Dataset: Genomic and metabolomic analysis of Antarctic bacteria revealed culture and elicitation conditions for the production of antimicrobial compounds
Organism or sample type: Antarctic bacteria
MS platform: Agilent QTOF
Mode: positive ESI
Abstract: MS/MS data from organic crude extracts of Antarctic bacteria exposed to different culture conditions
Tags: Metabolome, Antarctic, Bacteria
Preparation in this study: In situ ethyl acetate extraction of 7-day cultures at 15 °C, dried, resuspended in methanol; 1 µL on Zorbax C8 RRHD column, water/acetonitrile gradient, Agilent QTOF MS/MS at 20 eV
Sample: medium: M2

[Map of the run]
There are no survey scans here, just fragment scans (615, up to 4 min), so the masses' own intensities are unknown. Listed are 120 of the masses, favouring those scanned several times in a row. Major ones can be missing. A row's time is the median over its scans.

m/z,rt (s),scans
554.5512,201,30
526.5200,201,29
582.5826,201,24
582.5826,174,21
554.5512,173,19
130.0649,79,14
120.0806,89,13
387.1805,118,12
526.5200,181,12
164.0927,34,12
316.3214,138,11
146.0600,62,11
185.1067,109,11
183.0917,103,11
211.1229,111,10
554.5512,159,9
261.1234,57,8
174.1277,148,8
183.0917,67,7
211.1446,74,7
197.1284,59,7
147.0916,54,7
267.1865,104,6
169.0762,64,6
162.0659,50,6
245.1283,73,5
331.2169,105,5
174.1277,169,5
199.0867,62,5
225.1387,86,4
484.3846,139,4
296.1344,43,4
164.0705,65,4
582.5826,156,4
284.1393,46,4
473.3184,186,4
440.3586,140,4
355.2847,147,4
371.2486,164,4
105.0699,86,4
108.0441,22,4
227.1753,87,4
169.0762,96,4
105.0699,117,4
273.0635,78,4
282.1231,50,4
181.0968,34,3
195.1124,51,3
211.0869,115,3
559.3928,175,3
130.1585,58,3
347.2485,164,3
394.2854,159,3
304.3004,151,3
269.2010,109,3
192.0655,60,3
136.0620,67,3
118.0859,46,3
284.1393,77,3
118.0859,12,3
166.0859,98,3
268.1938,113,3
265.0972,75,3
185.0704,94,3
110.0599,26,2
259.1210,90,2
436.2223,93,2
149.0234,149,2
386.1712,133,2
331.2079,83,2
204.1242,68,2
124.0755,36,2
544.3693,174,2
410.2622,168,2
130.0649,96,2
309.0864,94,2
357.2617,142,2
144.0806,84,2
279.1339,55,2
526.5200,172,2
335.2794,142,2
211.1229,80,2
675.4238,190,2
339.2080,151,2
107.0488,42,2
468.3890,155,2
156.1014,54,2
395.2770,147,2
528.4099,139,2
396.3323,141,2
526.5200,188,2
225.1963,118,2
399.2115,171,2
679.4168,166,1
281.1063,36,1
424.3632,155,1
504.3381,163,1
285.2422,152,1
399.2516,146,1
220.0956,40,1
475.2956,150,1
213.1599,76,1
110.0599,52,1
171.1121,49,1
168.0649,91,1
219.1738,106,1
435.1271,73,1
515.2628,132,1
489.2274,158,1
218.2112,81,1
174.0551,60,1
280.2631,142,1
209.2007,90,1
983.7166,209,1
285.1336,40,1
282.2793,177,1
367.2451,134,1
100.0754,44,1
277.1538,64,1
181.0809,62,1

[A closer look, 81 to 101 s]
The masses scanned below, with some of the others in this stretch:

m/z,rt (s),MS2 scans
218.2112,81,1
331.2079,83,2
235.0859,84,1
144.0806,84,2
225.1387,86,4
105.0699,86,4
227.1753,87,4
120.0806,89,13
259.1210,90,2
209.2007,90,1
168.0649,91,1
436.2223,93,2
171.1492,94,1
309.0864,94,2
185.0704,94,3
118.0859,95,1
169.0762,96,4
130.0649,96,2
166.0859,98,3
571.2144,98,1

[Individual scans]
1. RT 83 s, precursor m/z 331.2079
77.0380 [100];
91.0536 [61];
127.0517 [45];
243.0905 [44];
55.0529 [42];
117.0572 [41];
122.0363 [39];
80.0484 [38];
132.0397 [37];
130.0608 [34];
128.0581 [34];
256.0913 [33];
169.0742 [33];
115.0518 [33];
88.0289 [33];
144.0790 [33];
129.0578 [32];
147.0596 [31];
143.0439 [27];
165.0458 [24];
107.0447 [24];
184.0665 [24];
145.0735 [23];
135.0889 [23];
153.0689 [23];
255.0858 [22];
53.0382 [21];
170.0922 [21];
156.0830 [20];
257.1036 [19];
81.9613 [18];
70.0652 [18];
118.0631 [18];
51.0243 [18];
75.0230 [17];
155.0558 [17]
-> Tentative composition C13H27N6O4+. The call may need more than this one scan.
Annotated peaks:
  51.0243 = C4H3+
  53.0382 = C4H5+
  55.0529 = C4H7+
  70.0652 = C4H8N+
  77.0380 = C6H5+
  80.0484 = C5H6N+
  91.0536 = C7H7+
  107.0447 = C2H7N2O3+
  130.0608 = C4H8N3O2+
  132.0397 = C3H6N3O3+
  143.0439 = C5H7N2O3+
  144.0790 = C10H10N+
  155.0558 = C5H7N4O2+
  169.0742 = C11H9N2+
  170.0922 = C7H12N3O2+

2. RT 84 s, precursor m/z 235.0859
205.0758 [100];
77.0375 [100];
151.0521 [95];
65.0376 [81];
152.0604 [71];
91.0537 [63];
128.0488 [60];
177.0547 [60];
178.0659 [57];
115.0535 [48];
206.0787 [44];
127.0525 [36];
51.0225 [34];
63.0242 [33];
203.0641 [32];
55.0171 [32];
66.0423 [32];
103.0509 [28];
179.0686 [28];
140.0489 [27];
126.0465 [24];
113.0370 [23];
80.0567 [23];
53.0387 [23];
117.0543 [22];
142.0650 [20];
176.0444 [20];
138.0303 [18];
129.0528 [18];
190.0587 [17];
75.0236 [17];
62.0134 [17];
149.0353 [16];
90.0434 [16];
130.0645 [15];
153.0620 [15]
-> Ion C15H11N2O+, likely [M+H]+ of C15H10N2O; structure open. A better scan would help confirm this.
Annotated peaks:
  51.0225 = C4H3+
  53.0387 = C4H5+
  55.0171 = C3H3O+
  63.0242 = C5H3+
  65.0376 = C5H5+
  77.0375 = C6H5+
  91.0537 = C7H7+
  113.0370 = C9H5+
  115.0535 = C9H7+
  127.0525 = C10H7+
  128.0488 = C9H6N+
  130.0645 = C9H8N+
  140.0489 = C10H6N+ (loss of C5H5NO)
  142.0650 = C10H8N+ (loss of C5H3NO)
  151.0521 = C12H7+ (loss of C3H4N2O)
  178.0659 = C13H8N+ (loss of C2H3NO)
  205.0758 = C14H9N2+ (loss of CH2O)

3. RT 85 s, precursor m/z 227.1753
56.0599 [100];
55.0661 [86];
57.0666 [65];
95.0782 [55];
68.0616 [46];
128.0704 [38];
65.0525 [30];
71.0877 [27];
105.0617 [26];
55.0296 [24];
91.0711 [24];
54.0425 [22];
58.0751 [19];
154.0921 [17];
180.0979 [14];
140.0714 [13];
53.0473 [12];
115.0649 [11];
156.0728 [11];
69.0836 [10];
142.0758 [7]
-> Tentative composition C12H23N2O2+. A better scan would help confirm this. Some main peaks are unassigned, so the spectrum may be mixed.

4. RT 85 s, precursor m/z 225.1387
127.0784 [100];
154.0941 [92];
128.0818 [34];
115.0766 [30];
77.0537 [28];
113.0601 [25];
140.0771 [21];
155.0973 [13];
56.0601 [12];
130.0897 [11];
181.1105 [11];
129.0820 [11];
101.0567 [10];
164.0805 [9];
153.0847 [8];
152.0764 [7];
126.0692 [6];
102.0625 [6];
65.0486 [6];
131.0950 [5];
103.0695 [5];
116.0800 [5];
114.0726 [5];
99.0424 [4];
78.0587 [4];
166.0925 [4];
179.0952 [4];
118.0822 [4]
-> Composition C15H17N2+; not identified further. A better scan would help confirm this. Some main peaks are unassigned, so the spectrum may be mixed.

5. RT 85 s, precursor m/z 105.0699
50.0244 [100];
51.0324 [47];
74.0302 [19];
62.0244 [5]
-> Tentative composition C8H9+. Some main peaks are unassigned, so the spectrum may be mixed.

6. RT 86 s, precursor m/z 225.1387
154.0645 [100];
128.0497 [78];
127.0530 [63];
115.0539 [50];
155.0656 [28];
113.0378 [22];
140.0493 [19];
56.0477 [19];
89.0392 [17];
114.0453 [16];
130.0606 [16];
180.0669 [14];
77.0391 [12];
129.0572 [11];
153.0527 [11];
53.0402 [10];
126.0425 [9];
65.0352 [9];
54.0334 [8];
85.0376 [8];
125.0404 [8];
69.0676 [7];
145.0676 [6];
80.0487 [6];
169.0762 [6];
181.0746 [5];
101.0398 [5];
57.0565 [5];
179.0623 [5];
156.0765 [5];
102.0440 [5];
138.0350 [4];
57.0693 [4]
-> Ion C15H17N2+, likely [M+H]+ of C15H16N2; structure open.
Candidates for C15H16N2 [M+H]+, with the chance of each:
  23% 1-butyl-9H-pyrido[3,4-b]indole, CCCCc1nccc2c1[nH]c1ccccc12
  17% 1-(2-methylpropyl)-9H-pyrido[3,4-b]indole, CC(C)Cc1nccc2c1[nH]c1ccccc12
  60% not listed
Annotated peaks:
  54.0334 = C3H4N+
  56.0477 = C3H6N+
  57.0693 = C4H9+
  77.0391 = C6H5+
  80.0487 = C5H6N+
  89.0392 = C7H5+
  101.0398 = C8H5+
  113.0378 = C9H5+
  115.0539 = C9H7+
  127.0530 = C10H7+ (loss of C5H10N2)
  128.0497 = C9H6N+ (loss of C6H11N)
  140.0493 = C10H6N+ (loss of C5H11N)
  154.0645 = C11H8N+ (loss of C4H9N)
  169.0762 = C11H9N2+ (loss of C4H8)
  181.0746 = C12H9N2+ (loss of C3H8)

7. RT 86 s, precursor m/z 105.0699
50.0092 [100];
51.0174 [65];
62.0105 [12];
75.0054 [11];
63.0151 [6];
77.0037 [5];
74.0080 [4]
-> Composition C8H9+; not identified further. Some main peaks are unassigned, so the spectrum may be mixed.

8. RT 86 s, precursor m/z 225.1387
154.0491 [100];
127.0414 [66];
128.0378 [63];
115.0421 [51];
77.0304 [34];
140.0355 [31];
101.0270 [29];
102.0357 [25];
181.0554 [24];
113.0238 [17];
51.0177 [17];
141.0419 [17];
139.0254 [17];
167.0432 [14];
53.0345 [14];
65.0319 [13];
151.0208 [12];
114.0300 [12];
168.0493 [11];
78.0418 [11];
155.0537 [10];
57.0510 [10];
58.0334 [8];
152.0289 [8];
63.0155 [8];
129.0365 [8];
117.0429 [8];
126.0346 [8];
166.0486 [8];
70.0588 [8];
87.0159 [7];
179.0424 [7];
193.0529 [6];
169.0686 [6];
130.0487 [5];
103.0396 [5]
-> Composition C15H17N2+; not identified further. A better scan would help confirm this. Some main peaks are unassigned, so the spectrum may be mixed.

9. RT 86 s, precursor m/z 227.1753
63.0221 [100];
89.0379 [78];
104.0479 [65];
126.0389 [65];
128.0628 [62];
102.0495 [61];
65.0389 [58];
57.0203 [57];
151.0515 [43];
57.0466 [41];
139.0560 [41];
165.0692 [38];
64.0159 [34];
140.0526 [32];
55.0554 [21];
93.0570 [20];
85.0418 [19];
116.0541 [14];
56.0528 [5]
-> Tentative composition C12H23N2O2+. A better scan would help confirm this. Some main peaks are unassigned, so the spectrum may be mixed.

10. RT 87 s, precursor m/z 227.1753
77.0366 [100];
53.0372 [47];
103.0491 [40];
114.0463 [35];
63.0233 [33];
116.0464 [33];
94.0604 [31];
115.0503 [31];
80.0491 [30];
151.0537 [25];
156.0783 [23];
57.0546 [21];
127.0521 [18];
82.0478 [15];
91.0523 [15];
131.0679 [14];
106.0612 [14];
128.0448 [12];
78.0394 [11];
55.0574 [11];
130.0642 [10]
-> Tentative composition C12H23N2O2+. A better scan would help confirm this. Some main peaks are unassigned, so the spectrum may be mixed.

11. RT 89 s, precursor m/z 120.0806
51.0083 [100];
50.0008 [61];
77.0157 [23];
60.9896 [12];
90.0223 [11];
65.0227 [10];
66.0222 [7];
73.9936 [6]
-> Composition C8H10N+; not identified further. A better scan would help confirm this. Some main peaks are unassigned, so the spectrum may be mixed.

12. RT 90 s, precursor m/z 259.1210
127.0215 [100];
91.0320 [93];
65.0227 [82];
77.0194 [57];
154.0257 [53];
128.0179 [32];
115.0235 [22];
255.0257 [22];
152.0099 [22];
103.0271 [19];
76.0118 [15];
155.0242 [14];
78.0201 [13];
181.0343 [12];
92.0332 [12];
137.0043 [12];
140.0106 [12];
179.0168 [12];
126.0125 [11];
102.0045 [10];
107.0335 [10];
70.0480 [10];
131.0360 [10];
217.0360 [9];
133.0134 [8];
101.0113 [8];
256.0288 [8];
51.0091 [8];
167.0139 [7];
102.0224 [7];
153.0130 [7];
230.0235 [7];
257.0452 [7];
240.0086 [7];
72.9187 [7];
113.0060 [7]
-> Composition C18H15N2+; not identified further. A better scan would help confirm this. Some main peaks are unassigned, so the spectrum may be mixed.

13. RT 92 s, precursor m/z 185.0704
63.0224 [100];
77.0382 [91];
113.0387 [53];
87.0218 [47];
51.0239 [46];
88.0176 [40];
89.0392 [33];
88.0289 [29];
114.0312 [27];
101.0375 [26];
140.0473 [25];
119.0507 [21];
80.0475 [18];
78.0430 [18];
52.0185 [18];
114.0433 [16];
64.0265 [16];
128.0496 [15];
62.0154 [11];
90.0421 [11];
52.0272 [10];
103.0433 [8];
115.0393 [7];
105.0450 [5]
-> Ion C11H9N2O+, likely [M+H]+ of C11H8N2O; structure open.
Annotated peaks:
  51.0239 = C4H3+
  52.0185 = C3H2N+
  63.0224 = C5H3+
  77.0382 = C6H5+
  89.0392 = C7H5+ (loss of C4H4N2O)
  101.0375 = C8H5+ (loss of C3H4N2O)
  105.0450 = C6H5N2+ (loss of C5H4O)
  113.0387 = C9H5+ (loss of C2H4N2O)
  128.0496 = C9H6N+ (loss of C2H3NO)

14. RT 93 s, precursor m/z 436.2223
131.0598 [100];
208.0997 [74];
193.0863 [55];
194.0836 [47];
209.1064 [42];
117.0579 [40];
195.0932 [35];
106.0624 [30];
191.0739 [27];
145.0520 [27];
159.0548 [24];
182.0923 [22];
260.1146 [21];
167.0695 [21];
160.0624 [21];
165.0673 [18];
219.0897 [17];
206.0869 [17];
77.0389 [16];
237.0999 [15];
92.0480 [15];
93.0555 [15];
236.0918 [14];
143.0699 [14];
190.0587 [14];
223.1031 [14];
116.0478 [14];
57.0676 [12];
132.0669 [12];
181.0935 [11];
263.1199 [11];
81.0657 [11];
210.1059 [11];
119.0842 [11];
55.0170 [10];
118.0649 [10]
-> Low-mass fragments fit 118.0649 C8H8N+, 77.0389 C6H5+, 55.0170 C3H3O+.

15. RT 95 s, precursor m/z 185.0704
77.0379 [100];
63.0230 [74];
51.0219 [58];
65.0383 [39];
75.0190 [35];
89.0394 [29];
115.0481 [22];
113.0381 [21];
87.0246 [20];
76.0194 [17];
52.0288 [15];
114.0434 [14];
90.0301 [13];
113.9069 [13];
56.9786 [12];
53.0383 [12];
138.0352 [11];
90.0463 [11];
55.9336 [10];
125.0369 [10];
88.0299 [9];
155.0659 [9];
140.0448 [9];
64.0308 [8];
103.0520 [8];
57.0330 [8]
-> Ion C11H9N2O+, likely [M+H]+ of C11H8N2O; structure open.
Annotated peaks:
  51.0219 = C4H3+
  53.0383 = C4H5+
  57.0330 = C3H5O+
  63.0230 = C5H3+
  65.0383 = C5H5+
  77.0379 = C6H5+
  89.0394 = C7H5+ (loss of C4H4N2O)
  113.0381 = C9H5+ (loss of C2H4N2O)

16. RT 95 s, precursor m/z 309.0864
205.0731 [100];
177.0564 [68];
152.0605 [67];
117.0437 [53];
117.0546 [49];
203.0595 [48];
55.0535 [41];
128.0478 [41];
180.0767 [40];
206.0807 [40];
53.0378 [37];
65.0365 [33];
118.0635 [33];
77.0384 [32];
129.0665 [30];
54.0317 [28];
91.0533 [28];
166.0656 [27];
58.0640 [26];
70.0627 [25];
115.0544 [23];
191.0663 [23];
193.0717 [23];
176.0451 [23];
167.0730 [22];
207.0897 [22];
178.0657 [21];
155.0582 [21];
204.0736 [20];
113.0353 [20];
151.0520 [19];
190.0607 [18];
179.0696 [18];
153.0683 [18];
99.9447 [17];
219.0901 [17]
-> Ion C17H13N2O4+, likely [M+H]+ of C17H12N2O4; structure open. A better scan would help confirm this.
Candidates for C17H12N2O4 [M+H]+, with the chance of each:
  32% Flazin, O=C(O)c1cc2c([nH]c3ccccc32)c(-c2ccc(CO)o2)n1
  3% O=C(O)C(=Cc1c[nH]c2ncccc12)c1ccc2c(c1)OCO2
  65% not listed
Annotated peaks:
  53.0378 = C4H5+
  77.0384 = C6H5+
  91.0533 = C7H7+
  113.0353 = C4H5N2O2+
  115.0544 = C9H7+
  117.0437 = C7H5N2+
  118.0635 = C8H8N+
  128.0478 = C9H6N+
  153.0683 = C12H9+
  166.0656 = C12H8N+
  178.0657 = C13H8N+
  207.0897 = C14H11N2+
  219.0901 = C15H11N2+ (loss of C2H2O4)

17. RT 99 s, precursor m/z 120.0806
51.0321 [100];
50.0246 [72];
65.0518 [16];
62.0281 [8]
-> Tentative composition C8H10N+. Some main peaks are unassigned, so the spectrum may be mixed.

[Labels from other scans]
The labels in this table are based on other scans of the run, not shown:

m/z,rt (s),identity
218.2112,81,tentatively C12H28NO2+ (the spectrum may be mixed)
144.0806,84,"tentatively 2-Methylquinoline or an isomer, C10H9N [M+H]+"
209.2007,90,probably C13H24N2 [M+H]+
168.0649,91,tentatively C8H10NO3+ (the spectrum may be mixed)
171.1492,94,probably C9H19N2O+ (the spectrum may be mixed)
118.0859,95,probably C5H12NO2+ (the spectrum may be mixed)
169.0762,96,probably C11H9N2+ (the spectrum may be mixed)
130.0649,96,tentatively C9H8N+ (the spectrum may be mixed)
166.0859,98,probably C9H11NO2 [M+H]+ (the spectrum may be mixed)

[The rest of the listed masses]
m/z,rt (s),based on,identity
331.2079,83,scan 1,tentatively C13H27N6O4+
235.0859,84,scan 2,probably C15H10N2O [M+H]+
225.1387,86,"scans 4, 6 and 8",probably C15H16N2 [M+H]+
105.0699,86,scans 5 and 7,tentatively C8H9+ (the spectrum may be mixed)
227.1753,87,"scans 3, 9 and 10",tentatively C12H23N2O2+ (the spectrum may be mixed)
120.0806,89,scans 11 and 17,probably C8H10N+ (the spectrum may be mixed)
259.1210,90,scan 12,probably C18H15N2+ (the spectrum may be mixed)
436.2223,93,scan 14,unknown
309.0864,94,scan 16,probably C17H12N2O4 [M+H]+
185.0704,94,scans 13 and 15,probably C11H8N2O [M+H]+
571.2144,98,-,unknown